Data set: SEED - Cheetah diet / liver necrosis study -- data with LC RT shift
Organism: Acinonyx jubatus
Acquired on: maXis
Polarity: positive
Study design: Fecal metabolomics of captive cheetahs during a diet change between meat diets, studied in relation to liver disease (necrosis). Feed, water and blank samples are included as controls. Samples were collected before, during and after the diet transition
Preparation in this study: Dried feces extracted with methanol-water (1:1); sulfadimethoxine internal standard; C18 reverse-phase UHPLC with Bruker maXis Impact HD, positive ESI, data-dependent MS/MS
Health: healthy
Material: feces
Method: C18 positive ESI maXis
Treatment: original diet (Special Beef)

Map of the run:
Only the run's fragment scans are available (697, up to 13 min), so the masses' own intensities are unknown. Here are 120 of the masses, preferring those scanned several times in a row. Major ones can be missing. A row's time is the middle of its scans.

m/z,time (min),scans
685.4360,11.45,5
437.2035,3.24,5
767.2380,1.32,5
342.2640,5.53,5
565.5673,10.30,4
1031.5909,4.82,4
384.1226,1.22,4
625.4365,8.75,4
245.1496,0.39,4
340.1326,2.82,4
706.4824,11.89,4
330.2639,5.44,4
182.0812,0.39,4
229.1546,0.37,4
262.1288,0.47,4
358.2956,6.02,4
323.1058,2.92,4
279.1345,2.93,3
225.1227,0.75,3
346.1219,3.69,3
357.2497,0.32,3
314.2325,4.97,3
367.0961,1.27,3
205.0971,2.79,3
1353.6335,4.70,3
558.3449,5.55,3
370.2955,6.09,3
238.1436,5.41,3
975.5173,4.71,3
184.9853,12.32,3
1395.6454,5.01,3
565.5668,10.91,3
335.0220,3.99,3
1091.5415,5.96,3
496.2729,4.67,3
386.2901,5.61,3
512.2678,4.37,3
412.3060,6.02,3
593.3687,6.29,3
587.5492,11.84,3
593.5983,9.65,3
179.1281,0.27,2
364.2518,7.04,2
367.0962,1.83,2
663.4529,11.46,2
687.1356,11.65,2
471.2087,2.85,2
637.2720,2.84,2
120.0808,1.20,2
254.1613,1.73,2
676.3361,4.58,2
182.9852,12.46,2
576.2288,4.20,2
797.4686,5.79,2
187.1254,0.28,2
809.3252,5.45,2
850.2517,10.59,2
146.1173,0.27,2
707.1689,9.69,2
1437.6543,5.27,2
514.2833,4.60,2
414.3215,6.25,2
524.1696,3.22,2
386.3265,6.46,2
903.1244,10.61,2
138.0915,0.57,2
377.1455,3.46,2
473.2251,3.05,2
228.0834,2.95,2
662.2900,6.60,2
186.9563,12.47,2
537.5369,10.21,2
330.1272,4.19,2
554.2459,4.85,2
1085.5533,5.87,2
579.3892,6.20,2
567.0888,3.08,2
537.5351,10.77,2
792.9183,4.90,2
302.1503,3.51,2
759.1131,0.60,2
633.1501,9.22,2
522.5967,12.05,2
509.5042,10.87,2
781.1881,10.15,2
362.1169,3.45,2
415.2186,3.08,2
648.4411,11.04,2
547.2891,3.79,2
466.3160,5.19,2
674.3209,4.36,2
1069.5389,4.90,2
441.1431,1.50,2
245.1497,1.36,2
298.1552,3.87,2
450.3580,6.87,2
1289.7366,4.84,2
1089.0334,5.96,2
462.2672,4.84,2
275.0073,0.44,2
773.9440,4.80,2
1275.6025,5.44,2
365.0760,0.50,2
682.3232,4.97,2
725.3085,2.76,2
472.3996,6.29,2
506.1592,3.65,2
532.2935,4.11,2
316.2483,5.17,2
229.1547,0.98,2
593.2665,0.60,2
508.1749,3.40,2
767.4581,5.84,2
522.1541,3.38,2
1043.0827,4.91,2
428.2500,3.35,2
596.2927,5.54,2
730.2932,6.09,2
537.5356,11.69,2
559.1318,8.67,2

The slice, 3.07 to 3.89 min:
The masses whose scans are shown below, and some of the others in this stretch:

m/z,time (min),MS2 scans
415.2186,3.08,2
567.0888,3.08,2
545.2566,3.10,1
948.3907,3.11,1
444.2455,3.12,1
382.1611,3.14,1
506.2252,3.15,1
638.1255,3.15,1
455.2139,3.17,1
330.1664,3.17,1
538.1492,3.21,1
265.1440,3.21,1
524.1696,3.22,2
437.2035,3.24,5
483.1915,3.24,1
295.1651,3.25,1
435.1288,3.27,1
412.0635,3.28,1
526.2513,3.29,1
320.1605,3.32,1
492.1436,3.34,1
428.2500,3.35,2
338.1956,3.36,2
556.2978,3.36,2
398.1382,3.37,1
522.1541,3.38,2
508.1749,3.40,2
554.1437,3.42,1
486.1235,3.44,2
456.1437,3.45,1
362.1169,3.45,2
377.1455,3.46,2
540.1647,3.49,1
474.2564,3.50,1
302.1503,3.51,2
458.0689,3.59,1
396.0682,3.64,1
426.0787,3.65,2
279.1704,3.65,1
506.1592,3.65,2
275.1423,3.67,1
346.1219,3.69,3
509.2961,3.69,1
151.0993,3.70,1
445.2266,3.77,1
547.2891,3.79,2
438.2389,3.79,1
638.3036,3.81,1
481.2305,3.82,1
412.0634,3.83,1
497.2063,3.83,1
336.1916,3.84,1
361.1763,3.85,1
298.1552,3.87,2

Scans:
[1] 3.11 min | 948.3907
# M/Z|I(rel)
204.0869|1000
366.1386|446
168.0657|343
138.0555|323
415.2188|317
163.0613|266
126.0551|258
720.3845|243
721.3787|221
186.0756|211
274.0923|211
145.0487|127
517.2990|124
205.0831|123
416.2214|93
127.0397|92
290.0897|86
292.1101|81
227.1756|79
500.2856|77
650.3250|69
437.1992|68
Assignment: By mass alone: 168.0657 C8H10NO3+, 138.0555 C7H8NO2+, 126.0551 C6H8NO2+.

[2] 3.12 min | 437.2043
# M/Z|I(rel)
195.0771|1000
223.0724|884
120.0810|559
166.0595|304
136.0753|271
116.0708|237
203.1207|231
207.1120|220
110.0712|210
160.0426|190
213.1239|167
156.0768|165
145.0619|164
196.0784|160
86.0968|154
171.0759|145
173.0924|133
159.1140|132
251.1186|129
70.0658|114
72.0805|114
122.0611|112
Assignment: Tentative composition C20H29N4O7+. Confidence 0.65.
Fragment ions: 70.0658 = C4H8N+; 72.0805 = C4H10N+; 86.0968 = C5H12N+; 110.0712 = C5H8N3+; 116.0708 = C5H10NO2+; 120.0810 = C8H10N+; 136.0753 = C8H10NO+; 156.0768 = C6H10N3O2+; 171.0759 = C7H11N2O3+; 173.0924 = C7H13N2O3+; 195.0771 = C9H11N2O3+; 207.1120 = C11H15N2O2+; 213.1239 = C10H17N2O3+

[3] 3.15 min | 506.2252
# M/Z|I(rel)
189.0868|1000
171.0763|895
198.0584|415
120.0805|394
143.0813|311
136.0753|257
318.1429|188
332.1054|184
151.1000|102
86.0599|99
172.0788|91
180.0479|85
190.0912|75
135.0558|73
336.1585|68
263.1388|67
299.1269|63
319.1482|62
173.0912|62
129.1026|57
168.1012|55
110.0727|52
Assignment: By mass alone: 171.0763 C7H11N2O3+, 143.0813 C6H11N2O2+, 136.0753 C8H10NO+, 129.1026 C6H13N2O+, 120.0805 C8H10N+, 86.0599 C4H8NO+.

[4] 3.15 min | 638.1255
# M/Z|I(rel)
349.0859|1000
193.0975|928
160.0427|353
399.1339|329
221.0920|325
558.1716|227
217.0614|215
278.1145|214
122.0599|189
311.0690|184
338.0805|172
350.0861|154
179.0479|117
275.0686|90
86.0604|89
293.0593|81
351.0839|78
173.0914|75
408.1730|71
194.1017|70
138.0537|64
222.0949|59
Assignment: By mass alone: 173.0914 C7H13N2O3+, 122.0599 C7H8NO+, 86.0604 C4H8NO+.

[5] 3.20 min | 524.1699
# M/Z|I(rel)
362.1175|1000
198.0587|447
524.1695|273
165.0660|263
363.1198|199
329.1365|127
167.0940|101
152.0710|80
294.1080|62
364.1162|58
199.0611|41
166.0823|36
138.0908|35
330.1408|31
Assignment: Tentative composition C23H30N3O9S+. This ion alone may not settle the call. Confidence 0.60.
Fragment ions: 152.0710 = C8H10NO2+; 165.0660 = C8H9N2O2+; 167.0940 = C9H13NO2+•; 198.0587 = C9H12NO2S+; 294.1080 = C13H16N3O5+; 362.1175 = C17H20N3O4S+ loss of C6H10O5; 364.1162 = C13H22N3O7S+ loss of C10H8O2; 524.1695 = C23H30N3O9S+ precursor

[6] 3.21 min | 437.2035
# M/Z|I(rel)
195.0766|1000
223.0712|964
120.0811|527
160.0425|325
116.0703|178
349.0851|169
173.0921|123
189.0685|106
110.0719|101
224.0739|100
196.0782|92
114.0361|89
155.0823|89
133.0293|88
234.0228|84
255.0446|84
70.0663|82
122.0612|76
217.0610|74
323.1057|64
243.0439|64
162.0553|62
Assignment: Likely formula C20H28N4O7 ([M+H]+, ion C20H29N4O7+). A better scan would help confirm this. Confidence 0.76.
Fragment ions: 110.0719 = C5H8N3+; 116.0703 = C5H10NO2+; 120.0811 = C8H10N+; 133.0293 = C8H5O2+; 155.0823 = C7H11N2O2+; 162.0553 = C9H8NO2+; 173.0921 = C7H13N2O3+; 195.0766 = C9H11N2O3+; 217.0610 = C11H9N2O3+; 223.0712 = C10H11N2O4+

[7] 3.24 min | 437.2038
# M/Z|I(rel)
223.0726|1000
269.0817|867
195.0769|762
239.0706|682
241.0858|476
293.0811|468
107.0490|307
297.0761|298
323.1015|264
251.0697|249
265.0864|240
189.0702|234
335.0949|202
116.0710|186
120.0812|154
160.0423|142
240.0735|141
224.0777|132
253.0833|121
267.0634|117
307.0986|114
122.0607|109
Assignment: Reads as metal adduct ion. Confidence 0.52.

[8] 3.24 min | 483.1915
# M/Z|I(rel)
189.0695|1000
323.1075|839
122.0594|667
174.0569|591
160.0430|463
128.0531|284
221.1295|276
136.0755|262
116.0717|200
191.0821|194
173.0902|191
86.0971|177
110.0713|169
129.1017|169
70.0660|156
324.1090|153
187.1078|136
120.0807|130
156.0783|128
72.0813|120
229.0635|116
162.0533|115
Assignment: By mass alone: 136.0755 C8H10NO+, 120.0807 C8H10N+, 110.0713 C5H8N3+, 72.0813 C4H10N+.

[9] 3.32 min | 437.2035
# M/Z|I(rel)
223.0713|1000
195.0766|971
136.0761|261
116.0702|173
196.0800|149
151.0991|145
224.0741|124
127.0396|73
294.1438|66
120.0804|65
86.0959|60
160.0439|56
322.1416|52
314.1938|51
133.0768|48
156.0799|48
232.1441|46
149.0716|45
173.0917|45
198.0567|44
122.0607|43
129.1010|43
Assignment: Tentative composition C20H29N4O7+. Confidence 0.58.
Fragment ions: 86.0959 = C5H12N+; 116.0702 = C5H10NO2+; 120.0804 = C8H10N+; 122.0607 = C7H8NO+; 127.0396 = C6H7O3+; 133.0768 = C8H9N2+; 136.0761 = C8H10NO+; 149.0716 = C8H9N2O+; 151.0991 = C9H13NO+•; 156.0799 = C11H10N+; 173.0917 = C7H13N2O3+; 195.0766 = C9H11N2O3+; 223.0713 = C10H11N2O4+; 232.1441 = C13H18N3O+; 294.1438 = C14H20N3O4+ loss of C6H9NO3

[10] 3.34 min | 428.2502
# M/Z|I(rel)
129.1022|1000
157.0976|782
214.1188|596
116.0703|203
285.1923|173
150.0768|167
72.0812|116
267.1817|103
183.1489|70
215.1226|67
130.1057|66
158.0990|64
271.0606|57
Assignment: Tentatively CC(C)C(NC(=O)CN)C(=O)NCC(=O)NC(C(=O)N1CCCC1C(=O)O)C(C)C or a related isomer (C19H33N5O6, [M+H]+). Confidence 0.61. Class: Polypeptides.
Fragment ions: 72.0812 = C4H10N+; 116.0703 = C5H10NO2+; 129.1022 = C6H13N2O+; 157.0976 = C7H13N2O2+; 183.1489 = C10H19N2O+; 214.1188 = C9H16N3O3+; 267.1817 = C13H23N4O2+ loss of C6H11NO4; 285.1923 = C13H25N4O3+ loss of C6H9NO3

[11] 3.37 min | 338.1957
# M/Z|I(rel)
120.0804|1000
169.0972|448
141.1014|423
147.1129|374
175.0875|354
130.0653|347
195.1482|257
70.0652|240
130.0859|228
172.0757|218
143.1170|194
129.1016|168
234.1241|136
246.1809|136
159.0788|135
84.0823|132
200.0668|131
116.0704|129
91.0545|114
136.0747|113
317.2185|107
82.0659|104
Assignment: By mass alone: 147.1129 C6H15N2O2+, 130.0859 C6H12NO2+, 130.0653 C9H8N+, 120.0804 C8H10N+, 116.0704 C5H10NO2+, 91.0545 C7H7+, 70.0652 C4H8N+.

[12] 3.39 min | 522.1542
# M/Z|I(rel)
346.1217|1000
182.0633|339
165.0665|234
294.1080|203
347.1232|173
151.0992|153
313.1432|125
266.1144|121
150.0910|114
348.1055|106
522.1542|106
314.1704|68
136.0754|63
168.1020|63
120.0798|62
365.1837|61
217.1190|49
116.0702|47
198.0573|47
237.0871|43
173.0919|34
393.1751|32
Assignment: Likely formula C23H27N3O9S ([M+H]+, ion C23H28N3O9S+). Confidence 0.74. Class: Organooxygen compounds.
Fragment ions: 116.0702 = C5H10NO2+; 136.0754 = C8H10NO+; 150.0910 = C9H12NO+; 151.0992 = C9H13NO+•; 165.0665 = C8H9N2O2+; 168.1020 = C9H14NO2+; 182.0633 = C9H12NOS+; 198.0573 = C9H12NO2S+; 217.1190 = C9H17N2O4+; 237.0871 = C11H13N2O4+; 266.1144 = C12H16N3O4+; 294.1080 = C13H16N3O5+; 346.1217 = C17H20N3O3S+ loss of C6H8O6; 348.1055 = C21H18NO2S+; 522.1542 = C23H28N3O9S+ precursor

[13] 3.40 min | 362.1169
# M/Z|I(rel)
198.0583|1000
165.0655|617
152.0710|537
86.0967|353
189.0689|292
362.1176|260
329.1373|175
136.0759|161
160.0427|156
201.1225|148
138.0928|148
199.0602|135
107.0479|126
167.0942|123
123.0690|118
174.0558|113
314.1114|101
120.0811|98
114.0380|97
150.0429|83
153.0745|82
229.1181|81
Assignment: Likely formula C17H19N3O4S ([M+H]+, ion C17H20N3O4S+). Confidence 0.89.
Fragment ions: 86.0967 = C5H12N+; 107.0479 = C5H5N3+•; 114.0380 = C5H8NS+; 120.0811 = C8H10N+; 136.0759 = C8H10NO+; 152.0710 = C8H10NO2+; 160.0427 = C6H10NO2S+; 165.0655 = C8H9N2O2+ loss of C9H11NO2S; 167.0942 = C9H13NO2+•; 174.0558 = C10H8NO2+ loss of C7H12N2O2S; 198.0583 = C9H12NO2S+ loss of C8H8N2O2; 329.1373 = C17H19N3O4+•; 362.1176 = C17H20N3O4S+ precursor

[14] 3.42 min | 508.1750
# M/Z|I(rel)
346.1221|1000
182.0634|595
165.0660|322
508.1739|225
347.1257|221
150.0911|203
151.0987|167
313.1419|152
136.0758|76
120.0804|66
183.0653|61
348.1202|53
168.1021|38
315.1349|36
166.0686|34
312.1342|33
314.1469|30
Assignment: Tentative composition C23H30N3O8S+. Confidence 0.63.
Structure candidates for C23H29N3O8S [M+H]+, most likely first: COc1cc2[nH]c(SCc3ncc(C)c(OC)c3C)nc2cc1OC1OC(CO)C(O)C(O)C1O (in silico), p=0.11; other, p=0.89
Fragment ions: 120.0804 = C8H10N+; 136.0758 = C8H10NO+; 150.0911 = C9H12NO+; 151.0987 = C9H13NO+•; 165.0660 = C8H9N2O2+; 182.0634 = C9H12NOS+; 346.1221 = C17H20N3O3S+ loss of C6H10O5; 508.1739 = C23H30N3O8S+ precursor

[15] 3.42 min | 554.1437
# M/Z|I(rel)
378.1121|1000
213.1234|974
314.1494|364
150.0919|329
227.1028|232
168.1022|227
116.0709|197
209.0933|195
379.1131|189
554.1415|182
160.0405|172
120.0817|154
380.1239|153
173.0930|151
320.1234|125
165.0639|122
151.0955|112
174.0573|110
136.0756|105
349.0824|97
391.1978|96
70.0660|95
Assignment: Neutral losses: C6H8O6 to 378.1121. By mass alone: 168.1022 C9H14NO2+, 150.0919 C9H12NO+, 136.0756 C8H10NO+, 116.0709 C5H10NO2+.

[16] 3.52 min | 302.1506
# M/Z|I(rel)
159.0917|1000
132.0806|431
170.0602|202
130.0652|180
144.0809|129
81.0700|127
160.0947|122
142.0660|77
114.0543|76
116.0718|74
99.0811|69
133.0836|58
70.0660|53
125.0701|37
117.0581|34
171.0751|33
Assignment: [M+H]+ of C16H19N3O3; probably trp-pro, NC(Cc1c[nH]c2ccccc12)C(=O)N1CCCC1C(=O)O or a near isomer. Confidence 0.83. Class: Carboxylic acids and derivatives.
Fragment ions: 70.0660 = C4H8N+; 81.0700 = C6H9+; 99.0811 = C6H11O+; 114.0543 = C5H8NO2+ loss of C11H12N2O; 130.0652 = C9H8N+ loss of C7H12N2O3; 132.0806 = C9H10N+ loss of C7H10N2O3; 142.0660 = C10H8N+ loss of C6H12N2O3; 144.0809 = C10H10N+ loss of C6H10N2O3; 159.0917 = C10H11N2+ loss of C6H9NO3; 170.0602 = C11H8NO+ loss of C5H12N2O2

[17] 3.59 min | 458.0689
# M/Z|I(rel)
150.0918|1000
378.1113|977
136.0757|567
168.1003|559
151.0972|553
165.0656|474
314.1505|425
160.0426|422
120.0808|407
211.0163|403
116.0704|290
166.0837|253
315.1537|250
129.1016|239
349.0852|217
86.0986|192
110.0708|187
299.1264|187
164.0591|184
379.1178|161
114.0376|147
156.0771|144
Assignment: Tentative composition C17H20N3O8S2+. Confidence 0.53.
Structure candidates for C17H19N3O8S2 [M+H]+, most likely first: COc1ccc2nc(S(=O)(=O)Cc3ncc(COS(=O)(=O)O)c(OC)c3C)[nH]c2c1 (in silico), p=0.12; other, p=0.88
Fragment ions: 110.0708 = C5H8N3+; 114.0376 = C5H8NS+; 116.0704 = C5H10NO2+; 120.0808 = C8H10N+; 129.1016 = C6H13N2O+; 136.0757 = C8H10NO+; 150.0918 = C9H12NO+; 156.0771 = C6H10N3O2+; 160.0426 = C6H10NO2S+; 165.0656 = C8H9N2O2+; 211.0163 = C8H7N2O3S+; 299.1264 = C16H17N3O3+•; 349.0852 = C16H17N2O5S+ loss of CH3NO3S; 378.1113 = C17H20N3O5S+ loss of SO3

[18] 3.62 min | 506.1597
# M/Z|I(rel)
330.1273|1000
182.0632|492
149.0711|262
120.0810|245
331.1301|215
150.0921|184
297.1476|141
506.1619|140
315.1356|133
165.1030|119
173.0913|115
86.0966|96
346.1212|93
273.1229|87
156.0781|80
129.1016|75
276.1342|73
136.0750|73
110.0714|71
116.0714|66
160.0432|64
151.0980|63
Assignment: Likely formula C23H27N3O8S ([M+H]+, ion C23H28N3O8S+). Confidence 0.73.
Fragment ions: 86.0966 = C5H12N+; 110.0714 = C5H8N3+; 116.0714 = C5H10NO2+; 120.0810 = C8H10N+; 129.1016 = C6H13N2O+; 136.0750 = C8H10NO+; 149.0711 = C8H9N2O+; 150.0921 = C9H12NO+; 160.0432 = C6H10NO2S+; 165.1030 = C9H13N2O+; 173.0913 = C7H13N2O3+; 182.0632 = C9H12NOS+; 273.1229 = C15H17N2O3+; 276.1342 = C14H18N3O3+; 330.1273 = C17H20N3O2S+ loss of C6H8O6; 346.1212 = C17H20N3O3S+ loss of C6H8O5; 506.1619 = C23H28N3O8S+ precursor

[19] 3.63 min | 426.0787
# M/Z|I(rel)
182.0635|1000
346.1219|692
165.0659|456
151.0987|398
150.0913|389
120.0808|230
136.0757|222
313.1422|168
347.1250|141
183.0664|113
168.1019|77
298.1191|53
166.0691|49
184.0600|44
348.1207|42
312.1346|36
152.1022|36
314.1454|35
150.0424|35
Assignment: Likely formula C17H19N3O6S2 ([M+H]+, ion C17H20N3O6S2+). Confidence 0.75.
Fragment ions: 120.0808 = C8H10N+; 136.0757 = C8H10NO+; 150.0913 = C9H12NO+; 151.0987 = C9H13NO+•; 165.0659 = C8H9N2O2+; 168.1019 = C9H14NO2+; 182.0635 = C9H12NOS+; 184.0600 = C8H10NO4+; 298.1191 = C16H16N3O3+ loss of CH4O3S2; 313.1422 = C17H19N3O3+•; 346.1219 = C17H20N3O3S+ loss of SO3

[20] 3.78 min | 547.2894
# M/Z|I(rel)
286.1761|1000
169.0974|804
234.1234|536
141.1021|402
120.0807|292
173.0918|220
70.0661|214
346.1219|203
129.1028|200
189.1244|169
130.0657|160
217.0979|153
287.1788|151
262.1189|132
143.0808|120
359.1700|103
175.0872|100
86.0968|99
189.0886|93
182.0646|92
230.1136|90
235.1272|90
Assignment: Likely formula C26H38N6O7 ([M+H]+, ion C26H39N6O7+). Confidence 0.89.
Structure candidates for C26H38N6O7 [M+H]+, most likely first: CC(NC(=O)C1CCCN1C(=O)C(Cc1ccccc1)NC(=O)C(N)CC(N)=O)C(=O)NC(C(=O)O)C(C)C (in silico), p=0.17; other, p=0.83
Fragment ions: 70.0661 = C4H8N+; 86.0968 = C5H12N+; 120.0807 = C8H10N+; 129.1028 = C6H13N2O+; 130.0657 = C9H8N+; 141.1021 = C7H13N2O+; 143.0808 = C6H11N2O2+; 169.0974 = C8H13N2O2+; 173.0918 = C7H13N2O3+; 175.0872 = C10H11N2O+; 189.0886 = C8H9N6+; 217.0979 = C12H13N2O2+; 230.1136 = C9H16N3O4+; 234.1234 = C12H16N3O2+; 262.1189 = C13H16N3O3+; 286.1761 = C13H24N3O4+; 346.1219 = C11H18N6O7+•; 359.1700 = C15H25N3O7+•

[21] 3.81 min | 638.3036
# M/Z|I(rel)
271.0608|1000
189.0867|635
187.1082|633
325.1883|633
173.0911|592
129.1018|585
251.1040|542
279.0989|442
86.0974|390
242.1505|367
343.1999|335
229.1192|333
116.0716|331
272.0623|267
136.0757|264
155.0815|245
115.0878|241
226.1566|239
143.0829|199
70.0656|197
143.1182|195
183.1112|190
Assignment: By mass alone: 155.0815 C7H11N2O2+, 143.1182 C7H15N2O+, 136.0757 C8H10NO+, 70.0656 C4H8N+.

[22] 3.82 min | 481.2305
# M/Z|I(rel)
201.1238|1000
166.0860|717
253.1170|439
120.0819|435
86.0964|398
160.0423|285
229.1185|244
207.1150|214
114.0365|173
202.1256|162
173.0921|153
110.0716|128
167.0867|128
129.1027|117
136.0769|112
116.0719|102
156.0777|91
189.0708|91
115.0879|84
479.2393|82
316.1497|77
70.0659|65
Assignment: Tentative composition C22H33N4O8+. May be an in-source fragment. Confidence 0.81.
Fragment ions: 70.0659 = C4H8N+; 86.0964 = C5H12N+; 110.0716 = C5H8N3+; 129.1027 = C6H13N2O+; 156.0777 = C6H10N3O2+; 166.0860 = C9H12NO2+; 173.0921 = C7H13N2O3+; 189.0708 = C15H9+; 201.1238 = C9H17N2O3+; 229.1185 = C10H17N2O4+; 316.1497 = C13H22N3O6+ loss of C9H11NO2

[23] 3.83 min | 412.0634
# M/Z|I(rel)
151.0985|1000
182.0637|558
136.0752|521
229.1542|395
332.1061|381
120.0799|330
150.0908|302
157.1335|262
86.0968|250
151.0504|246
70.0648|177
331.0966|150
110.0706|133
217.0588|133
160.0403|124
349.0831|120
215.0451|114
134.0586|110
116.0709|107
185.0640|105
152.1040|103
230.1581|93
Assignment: Likely formula C16H17N3O6S2 ([M+H]+, ion C16H18N3O6S2+). Confidence 0.72.
Fragment ions: 70.0648 = C4H8N+; 86.0968 = C5H12N+; 110.0706 = C5H8N3+; 116.0709 = C5H10NO2+; 120.0799 = C8H10N+; 136.0752 = C8H10NO+; 150.0908 = C9H12NO+; 151.0504 = C7H7N2O2+; 151.0985 = C9H13NO+•; 182.0637 = C9H12NOS+; 215.0451 = C11H7N2O3+ loss of C5H11NO3S2; 332.1061 = C16H18N3O3S+ loss of SO3

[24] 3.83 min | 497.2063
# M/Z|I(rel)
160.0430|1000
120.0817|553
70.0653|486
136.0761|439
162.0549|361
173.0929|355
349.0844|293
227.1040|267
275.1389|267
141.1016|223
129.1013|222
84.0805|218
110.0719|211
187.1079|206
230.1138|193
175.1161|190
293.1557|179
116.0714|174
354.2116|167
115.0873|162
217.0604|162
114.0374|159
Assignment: By mass alone: 136.0761 C8H10NO+, 84.0805 C5H10N+, 70.0653 C4H8N+.

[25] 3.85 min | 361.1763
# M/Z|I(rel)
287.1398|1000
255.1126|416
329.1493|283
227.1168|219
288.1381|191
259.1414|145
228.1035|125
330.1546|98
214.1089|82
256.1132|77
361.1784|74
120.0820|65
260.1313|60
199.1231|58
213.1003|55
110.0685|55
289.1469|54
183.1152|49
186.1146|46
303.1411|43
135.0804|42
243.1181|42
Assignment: Neutral losses: CH4O to 329.1493. Tentative formulas, best first: C19H25N2O5+ 0.11.

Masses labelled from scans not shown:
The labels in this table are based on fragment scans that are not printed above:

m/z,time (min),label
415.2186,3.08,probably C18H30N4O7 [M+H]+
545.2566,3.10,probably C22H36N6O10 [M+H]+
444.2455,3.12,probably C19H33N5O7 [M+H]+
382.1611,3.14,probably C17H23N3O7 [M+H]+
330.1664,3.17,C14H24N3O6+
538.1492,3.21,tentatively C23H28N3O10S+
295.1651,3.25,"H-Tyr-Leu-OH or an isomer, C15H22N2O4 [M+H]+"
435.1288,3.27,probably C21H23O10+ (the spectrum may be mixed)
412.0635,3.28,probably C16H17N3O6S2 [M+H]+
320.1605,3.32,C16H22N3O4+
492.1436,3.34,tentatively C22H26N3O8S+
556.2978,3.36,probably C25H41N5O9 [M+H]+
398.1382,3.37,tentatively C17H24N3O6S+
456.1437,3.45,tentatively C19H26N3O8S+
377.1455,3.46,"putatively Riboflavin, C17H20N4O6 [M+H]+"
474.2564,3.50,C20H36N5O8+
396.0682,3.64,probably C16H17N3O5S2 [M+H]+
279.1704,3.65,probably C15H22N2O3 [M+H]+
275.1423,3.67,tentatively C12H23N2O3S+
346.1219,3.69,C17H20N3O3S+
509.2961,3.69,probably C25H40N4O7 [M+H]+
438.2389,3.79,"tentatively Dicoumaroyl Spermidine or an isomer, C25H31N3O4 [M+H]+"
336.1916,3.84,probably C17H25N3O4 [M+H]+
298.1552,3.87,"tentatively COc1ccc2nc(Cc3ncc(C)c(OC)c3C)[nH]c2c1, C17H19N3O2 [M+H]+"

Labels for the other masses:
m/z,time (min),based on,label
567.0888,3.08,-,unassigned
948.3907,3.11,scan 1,unassigned
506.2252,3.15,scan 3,unassigned
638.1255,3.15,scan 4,unassigned
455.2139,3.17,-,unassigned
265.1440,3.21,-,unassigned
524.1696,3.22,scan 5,tentatively C23H30N3O9S+
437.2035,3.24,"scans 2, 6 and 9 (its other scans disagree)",probably C20H28N4O7 [M+H]+
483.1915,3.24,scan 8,unassigned
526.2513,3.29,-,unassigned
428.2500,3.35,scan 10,"tentatively CC(C)C(NC(=O)CN)C(=O)NCC(=O)NC(C(=O)N1CCCC1C(=O)O)C(C)C or an isomer, C19H33N5O6 [M+H]+"
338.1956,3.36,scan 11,unassigned
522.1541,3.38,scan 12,probably C23H27N3O9S [M+H]+
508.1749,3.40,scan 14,tentatively C23H30N3O8S+
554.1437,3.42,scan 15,unassigned
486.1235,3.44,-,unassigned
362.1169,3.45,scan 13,probably C17H19N3O4S [M+H]+
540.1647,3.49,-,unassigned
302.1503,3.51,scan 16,"likely trp-pro or an isomer, C16H19N3O3 [M+H]+"
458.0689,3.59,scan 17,tentatively C17H20N3O8S2+
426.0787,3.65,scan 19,probably C17H19N3O6S2 [M+H]+
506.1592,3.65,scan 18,probably C23H27N3O8S [M+H]+
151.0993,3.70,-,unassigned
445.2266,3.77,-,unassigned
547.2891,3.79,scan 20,probably C26H38N6O7 [M+H]+
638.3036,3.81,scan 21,unassigned
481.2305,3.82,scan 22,tentatively C22H33N4O8+
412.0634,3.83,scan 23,probably C16H17N3O6S2 [M+H]+
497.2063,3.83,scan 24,unassigned
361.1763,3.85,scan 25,unassigned